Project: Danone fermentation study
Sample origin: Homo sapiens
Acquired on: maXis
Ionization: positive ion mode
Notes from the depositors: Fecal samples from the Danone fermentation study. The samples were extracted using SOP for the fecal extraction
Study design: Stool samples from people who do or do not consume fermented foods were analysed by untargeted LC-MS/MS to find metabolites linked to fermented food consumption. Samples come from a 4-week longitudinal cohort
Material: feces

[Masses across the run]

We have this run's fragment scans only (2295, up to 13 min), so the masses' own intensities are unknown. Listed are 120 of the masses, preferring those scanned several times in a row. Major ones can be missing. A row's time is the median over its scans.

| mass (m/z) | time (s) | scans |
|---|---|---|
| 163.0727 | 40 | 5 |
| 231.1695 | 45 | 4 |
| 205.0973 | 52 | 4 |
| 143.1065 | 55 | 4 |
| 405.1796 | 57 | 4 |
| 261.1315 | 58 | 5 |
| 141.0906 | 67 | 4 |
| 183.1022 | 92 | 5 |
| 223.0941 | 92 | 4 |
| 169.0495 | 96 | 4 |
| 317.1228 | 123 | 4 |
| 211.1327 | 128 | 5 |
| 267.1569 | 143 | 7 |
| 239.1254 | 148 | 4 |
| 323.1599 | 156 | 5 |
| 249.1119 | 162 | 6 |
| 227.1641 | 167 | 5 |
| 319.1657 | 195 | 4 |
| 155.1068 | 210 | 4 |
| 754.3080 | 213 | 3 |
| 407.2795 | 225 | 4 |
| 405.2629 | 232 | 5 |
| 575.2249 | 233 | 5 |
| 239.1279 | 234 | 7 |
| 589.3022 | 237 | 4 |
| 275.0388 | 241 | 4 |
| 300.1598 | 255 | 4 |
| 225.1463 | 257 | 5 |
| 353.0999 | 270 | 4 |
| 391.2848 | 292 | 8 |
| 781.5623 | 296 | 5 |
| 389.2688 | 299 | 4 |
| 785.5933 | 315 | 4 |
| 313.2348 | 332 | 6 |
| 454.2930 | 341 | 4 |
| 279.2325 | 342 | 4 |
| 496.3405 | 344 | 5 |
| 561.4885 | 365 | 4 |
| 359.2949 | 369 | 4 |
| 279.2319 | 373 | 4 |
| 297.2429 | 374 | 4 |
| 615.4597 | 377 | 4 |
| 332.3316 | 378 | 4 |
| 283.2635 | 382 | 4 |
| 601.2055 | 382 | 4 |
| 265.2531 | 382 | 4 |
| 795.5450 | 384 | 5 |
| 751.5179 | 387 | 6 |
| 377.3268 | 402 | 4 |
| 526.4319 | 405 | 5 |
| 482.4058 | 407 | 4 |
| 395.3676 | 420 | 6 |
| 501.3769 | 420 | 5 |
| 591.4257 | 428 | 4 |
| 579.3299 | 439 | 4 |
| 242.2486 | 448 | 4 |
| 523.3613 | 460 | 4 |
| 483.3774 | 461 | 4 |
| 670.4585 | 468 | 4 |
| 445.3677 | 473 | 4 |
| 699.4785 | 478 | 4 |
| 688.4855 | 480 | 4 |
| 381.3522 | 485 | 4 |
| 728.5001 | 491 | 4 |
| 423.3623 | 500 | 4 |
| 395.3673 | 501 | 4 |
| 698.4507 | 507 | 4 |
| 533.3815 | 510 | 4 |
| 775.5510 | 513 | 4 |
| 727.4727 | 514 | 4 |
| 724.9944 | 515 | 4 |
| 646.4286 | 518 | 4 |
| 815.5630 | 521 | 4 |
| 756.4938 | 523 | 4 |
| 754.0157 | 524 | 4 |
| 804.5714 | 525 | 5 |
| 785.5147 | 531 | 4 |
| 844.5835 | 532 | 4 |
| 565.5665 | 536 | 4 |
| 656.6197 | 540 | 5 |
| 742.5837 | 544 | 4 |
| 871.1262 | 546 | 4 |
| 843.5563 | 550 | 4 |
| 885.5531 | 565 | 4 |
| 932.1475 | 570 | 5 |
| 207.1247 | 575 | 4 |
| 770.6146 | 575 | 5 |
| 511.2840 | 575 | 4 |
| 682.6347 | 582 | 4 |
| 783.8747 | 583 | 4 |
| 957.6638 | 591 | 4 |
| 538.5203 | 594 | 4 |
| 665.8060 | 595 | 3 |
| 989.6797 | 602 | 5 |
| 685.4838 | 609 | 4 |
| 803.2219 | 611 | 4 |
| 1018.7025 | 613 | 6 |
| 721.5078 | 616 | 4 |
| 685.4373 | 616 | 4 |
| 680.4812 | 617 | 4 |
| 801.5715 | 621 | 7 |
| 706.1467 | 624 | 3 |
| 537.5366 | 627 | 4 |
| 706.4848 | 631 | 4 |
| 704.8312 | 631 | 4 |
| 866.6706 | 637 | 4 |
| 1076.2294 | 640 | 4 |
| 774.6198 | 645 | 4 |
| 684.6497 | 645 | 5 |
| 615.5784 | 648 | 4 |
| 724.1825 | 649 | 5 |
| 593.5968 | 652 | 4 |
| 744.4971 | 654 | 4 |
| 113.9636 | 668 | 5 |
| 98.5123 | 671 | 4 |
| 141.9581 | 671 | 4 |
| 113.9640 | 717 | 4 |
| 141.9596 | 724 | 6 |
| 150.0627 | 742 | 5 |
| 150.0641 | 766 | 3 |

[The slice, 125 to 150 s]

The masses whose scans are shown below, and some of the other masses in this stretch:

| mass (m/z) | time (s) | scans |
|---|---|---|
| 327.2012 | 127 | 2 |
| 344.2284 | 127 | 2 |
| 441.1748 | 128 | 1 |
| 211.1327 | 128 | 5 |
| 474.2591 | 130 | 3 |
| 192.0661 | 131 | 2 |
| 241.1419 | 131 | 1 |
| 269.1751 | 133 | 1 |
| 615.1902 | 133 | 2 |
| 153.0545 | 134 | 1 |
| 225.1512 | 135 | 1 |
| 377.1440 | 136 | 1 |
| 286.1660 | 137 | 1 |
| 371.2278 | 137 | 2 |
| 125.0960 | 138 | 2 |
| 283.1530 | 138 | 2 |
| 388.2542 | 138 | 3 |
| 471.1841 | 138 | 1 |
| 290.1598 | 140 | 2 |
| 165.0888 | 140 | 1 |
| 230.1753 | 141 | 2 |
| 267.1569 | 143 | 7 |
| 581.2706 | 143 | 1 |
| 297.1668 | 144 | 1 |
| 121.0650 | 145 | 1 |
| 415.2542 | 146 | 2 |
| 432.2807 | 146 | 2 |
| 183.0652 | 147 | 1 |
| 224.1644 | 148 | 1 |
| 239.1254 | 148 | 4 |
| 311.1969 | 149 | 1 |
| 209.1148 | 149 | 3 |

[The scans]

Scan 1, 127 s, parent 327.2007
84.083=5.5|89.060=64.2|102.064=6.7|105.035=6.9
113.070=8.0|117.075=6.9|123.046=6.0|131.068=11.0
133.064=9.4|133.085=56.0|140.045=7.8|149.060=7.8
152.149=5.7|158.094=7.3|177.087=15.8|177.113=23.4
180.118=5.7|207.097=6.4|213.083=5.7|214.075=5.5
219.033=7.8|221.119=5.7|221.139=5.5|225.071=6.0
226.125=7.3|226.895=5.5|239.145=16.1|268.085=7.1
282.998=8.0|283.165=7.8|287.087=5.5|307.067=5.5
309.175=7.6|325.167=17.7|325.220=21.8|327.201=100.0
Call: C14H30O8, seen as [M+H]+; assigned to heptaethylene glycol, OCCOCCOCCOCCOCCOCCOCCO.

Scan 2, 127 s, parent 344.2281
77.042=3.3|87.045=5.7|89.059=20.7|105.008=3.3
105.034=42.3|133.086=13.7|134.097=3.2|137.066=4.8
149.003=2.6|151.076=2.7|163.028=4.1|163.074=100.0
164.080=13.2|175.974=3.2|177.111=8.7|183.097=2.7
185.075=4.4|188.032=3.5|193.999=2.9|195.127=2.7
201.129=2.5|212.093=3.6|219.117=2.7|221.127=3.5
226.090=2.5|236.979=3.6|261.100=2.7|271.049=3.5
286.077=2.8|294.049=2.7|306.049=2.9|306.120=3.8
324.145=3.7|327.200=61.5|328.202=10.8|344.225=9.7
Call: Appears at about the same time as scan 1, and the two masses fit one molecule, C14H30O8, as [M+H]+ there and [M+NH4]+ here. The ion is then C14H34NO8+.

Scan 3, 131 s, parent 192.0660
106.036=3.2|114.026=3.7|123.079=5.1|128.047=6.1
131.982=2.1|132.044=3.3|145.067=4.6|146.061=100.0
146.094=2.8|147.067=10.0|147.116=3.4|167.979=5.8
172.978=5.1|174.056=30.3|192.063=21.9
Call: The ion is C10H10NO3+. This scan alone may not settle the call.

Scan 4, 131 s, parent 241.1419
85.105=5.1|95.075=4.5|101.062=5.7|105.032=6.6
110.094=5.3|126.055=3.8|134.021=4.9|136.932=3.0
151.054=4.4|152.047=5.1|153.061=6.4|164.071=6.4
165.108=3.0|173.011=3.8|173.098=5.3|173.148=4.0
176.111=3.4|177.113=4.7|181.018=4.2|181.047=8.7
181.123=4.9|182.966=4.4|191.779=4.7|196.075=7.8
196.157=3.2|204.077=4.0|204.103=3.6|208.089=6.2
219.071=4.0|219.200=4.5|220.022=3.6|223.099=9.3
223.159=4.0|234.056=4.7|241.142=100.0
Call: Best ion formula, uncertain: C11H22NaO4+. This scan alone may not settle the call.

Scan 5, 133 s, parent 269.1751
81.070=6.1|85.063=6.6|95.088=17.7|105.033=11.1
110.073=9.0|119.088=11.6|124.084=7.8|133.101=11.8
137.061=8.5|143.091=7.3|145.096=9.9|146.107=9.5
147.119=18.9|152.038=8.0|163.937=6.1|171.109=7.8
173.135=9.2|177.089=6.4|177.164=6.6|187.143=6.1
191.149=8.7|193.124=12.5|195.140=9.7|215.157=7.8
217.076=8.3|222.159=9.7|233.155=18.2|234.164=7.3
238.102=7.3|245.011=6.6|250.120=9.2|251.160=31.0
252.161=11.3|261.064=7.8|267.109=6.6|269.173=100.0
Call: Precursor loses 2 H2O to 233.155. Small ions: 133.101 C10H13+, 81.070 C6H9+.

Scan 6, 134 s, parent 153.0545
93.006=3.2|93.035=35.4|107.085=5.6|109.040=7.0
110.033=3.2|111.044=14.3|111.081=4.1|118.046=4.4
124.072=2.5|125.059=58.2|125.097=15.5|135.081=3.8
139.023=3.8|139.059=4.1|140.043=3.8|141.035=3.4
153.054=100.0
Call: [M+H]+ of C8H8O3; a weak lead is Vanillin, COc1cc(C=O)ccc1O or something close to it. This scan alone may not settle the call. Confidence 0.55.
Peak formulas, by exact mass: 153.054 C8H9O3+ (precursor) | 125.059 C7H9O2+ loss of CO | 111.044 C6H7O2+ loss of C2H2O
Candidates for C8H8O3 [M+H]+, with the chance of each: 0.35 Vanillin, COc1cc(C=O)ccc1O | 0.06 5-methoxy-4-oxocyclohexa-1,5-diene-1-carbaldehyde, COC1=CC(C=O)=CCC1=O | 0.59 not listed

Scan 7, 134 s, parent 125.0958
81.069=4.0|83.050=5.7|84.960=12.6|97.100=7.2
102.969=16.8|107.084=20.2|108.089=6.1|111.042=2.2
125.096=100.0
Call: The ion is C8H13O+. This scan alone may not settle the call.

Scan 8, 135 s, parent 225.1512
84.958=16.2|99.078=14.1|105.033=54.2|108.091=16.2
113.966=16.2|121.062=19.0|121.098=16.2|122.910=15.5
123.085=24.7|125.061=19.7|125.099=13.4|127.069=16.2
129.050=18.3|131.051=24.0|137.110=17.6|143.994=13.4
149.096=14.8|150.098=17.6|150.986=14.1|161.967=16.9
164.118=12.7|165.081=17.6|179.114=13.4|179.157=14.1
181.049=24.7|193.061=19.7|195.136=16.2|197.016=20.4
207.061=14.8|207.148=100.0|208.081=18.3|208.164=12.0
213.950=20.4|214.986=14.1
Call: Not annotated.

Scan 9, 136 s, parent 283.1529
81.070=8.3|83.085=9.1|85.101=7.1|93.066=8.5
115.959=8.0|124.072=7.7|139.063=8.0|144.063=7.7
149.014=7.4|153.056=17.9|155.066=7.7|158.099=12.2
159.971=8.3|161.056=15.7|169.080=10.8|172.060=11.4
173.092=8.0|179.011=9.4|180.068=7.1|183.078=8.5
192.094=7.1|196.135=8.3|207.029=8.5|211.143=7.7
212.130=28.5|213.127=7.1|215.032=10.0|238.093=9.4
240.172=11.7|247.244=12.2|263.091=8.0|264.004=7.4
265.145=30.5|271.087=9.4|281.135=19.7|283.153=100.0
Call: Best ion formula, uncertain: C15H23O5+. This scan alone may not settle the call.

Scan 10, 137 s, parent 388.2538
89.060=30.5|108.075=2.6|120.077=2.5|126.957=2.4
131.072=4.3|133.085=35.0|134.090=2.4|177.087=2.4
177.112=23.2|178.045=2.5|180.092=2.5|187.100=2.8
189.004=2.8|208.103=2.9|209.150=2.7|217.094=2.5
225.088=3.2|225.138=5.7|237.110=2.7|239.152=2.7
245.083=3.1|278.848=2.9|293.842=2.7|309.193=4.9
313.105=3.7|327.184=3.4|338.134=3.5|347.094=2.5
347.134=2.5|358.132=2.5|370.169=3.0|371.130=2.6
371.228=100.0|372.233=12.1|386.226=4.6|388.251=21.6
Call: [M+NH4]+ of C16H34O9, probably Octaethylene glycol, OCCOCCOCCOCCOCCOCCOCCOCCO. This scan alone may not settle the call. Confidence 0.78.
Peak formulas, by exact mass: 388.251 C16H38NO9+ (precursor) | 371.228 C16H35O9+ loss of NH3 | 177.112 C8H17O4+ (*CCOCCOCCOCCO) | 89.060 C4H9O2+ (*CCOCCO)
Candidates for C16H34O9 [M+NH4]+, with the chance of each: 0.78 Octaethylene glycol, OCCOCCOCCOCCOCCOCCOCCOCCO | 0.22 not listed

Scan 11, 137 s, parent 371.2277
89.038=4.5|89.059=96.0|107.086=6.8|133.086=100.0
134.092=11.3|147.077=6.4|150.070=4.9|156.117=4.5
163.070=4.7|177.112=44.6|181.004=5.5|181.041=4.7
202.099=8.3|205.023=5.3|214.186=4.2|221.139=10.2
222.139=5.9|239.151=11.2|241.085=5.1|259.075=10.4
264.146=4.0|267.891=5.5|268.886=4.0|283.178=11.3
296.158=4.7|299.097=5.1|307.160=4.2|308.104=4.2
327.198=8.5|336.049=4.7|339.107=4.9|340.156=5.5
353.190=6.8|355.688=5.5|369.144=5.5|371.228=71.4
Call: Elutes with scan 10, and together they fit one molecule, C16H34O9, as [M+NH4]+ there and [M+H]+ here. That would make the ion C16H35O9+.
Peak formulas, by exact mass: 371.228 C16H35O9+ (precursor) | 221.139 C10H21O5+ loss of C6H14O4 | 177.112 C8H17O4+ loss of C8H18O5 | 133.086 C6H13O3+ | 107.086 C8H11+ | 89.059 C4H9O2+ | 89.038 C7H5+

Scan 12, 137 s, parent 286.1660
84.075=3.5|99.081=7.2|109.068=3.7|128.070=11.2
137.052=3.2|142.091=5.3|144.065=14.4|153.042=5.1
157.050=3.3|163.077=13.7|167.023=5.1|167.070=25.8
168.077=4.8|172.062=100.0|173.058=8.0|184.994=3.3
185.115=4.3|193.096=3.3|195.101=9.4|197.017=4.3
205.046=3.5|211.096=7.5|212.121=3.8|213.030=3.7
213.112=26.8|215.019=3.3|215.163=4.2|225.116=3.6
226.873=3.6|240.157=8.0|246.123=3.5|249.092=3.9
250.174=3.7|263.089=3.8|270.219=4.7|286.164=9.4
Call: The ion is C14H24NO5+. This scan alone may not settle the call.

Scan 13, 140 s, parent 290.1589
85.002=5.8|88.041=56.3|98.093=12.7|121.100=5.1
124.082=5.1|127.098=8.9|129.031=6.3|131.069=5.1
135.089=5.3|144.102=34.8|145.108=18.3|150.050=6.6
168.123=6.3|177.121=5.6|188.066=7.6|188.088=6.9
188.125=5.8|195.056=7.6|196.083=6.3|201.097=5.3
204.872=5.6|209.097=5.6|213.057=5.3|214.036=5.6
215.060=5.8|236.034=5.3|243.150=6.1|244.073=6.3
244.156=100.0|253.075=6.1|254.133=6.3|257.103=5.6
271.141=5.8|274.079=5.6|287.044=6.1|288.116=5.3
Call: The ion is C13H24NO6+. This scan alone may not settle the call.

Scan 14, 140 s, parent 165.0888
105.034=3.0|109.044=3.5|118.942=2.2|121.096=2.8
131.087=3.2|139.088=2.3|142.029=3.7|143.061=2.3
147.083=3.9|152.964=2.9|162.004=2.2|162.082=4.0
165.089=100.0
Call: Best ion formula, uncertain: C8H14NaO2+. This scan alone may not settle the call.

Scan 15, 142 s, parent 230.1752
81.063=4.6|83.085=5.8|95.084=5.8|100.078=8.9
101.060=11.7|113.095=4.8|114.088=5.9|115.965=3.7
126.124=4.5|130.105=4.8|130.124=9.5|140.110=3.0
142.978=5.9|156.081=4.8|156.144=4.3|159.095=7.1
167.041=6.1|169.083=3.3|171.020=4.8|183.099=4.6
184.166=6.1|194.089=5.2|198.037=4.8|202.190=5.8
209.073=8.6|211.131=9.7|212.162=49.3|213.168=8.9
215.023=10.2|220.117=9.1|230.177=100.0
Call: Small ions: 101.060 C5H9O2+, 83.085 C6H11+.

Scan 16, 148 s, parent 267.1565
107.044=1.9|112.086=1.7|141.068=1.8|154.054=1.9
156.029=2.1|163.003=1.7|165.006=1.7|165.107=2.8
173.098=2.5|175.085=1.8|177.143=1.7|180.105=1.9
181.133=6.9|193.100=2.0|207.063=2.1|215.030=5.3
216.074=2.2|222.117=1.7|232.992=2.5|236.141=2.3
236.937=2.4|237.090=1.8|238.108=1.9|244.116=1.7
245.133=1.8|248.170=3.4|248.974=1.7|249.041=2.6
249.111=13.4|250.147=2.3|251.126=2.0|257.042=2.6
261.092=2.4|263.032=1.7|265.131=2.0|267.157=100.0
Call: The ion is C13H24NaO4+. This scan alone may not settle the call.

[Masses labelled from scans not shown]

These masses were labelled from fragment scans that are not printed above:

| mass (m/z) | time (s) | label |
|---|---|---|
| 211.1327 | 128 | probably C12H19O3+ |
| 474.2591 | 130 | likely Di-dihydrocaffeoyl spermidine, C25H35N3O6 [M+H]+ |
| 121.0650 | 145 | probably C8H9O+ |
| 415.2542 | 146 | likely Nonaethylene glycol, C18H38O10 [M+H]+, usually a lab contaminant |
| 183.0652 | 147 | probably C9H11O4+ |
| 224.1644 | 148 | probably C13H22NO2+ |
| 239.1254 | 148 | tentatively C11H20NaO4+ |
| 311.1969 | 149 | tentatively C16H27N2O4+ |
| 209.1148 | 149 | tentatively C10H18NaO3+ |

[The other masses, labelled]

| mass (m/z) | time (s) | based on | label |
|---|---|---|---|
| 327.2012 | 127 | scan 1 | likely heptaethylene glycol, C14H30O8 [M+H]+, usually a lab contaminant |
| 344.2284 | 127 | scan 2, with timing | probably [M+NH4]+ of the molecule that gives 327.2012 (likely heptaethylene glycol), usually a lab contaminant |
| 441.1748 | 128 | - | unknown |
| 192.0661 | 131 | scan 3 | probably C10H10NO3+ |
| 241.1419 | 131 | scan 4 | tentatively C11H22NaO4+ |
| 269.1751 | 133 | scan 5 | unknown |
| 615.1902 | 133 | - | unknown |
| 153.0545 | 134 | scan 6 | tentatively Vanillin or an isomer, C8H8O3 [M+H]+ |
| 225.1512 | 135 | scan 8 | unknown |
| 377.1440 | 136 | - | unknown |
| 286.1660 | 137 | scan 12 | probably C14H24NO5+ |
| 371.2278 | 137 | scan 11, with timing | probably [M+H]+ of the molecule that gives 388.2542 (likely Octaethylene glycol), usually a lab contaminant |
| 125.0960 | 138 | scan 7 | probably C8H13O+ |
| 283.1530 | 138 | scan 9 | tentatively C15H23O5+ |
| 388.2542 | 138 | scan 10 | likely Octaethylene glycol, C16H34O9 [M+NH4]+, usually a lab contaminant |
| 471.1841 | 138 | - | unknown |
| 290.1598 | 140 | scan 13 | probably C13H24NO6+ |
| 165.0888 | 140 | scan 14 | tentatively C8H14NaO2+ |
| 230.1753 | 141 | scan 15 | unknown |
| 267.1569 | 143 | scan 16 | probably C13H24NaO4+ |
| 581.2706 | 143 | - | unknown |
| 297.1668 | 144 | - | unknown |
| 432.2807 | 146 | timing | probably [M+NH4]+ of the molecule that gives 415.2542 (likely Nonaethylene glycol), usually a lab contaminant |

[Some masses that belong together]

- At 127 s, 2 masses probably come from one molecule, likely heptaethylene glycol (C14H30O8), usually a lab contaminant: 327.2012 [M+H]+ and 344.2284 [M+NH4]+.
- At 138 s, 2 masses probably come from one molecule, likely Octaethylene glycol (C16H34O9), usually a lab contaminant: 388.2542 [M+NH4]+ and 371.2278 [M+H]+.
- At 146 s, 2 masses probably come from one molecule, likely Nonaethylene glycol (C18H38O10), usually a lab contaminant: 415.2542 [M+H]+ and 432.2807 [M+NH4]+.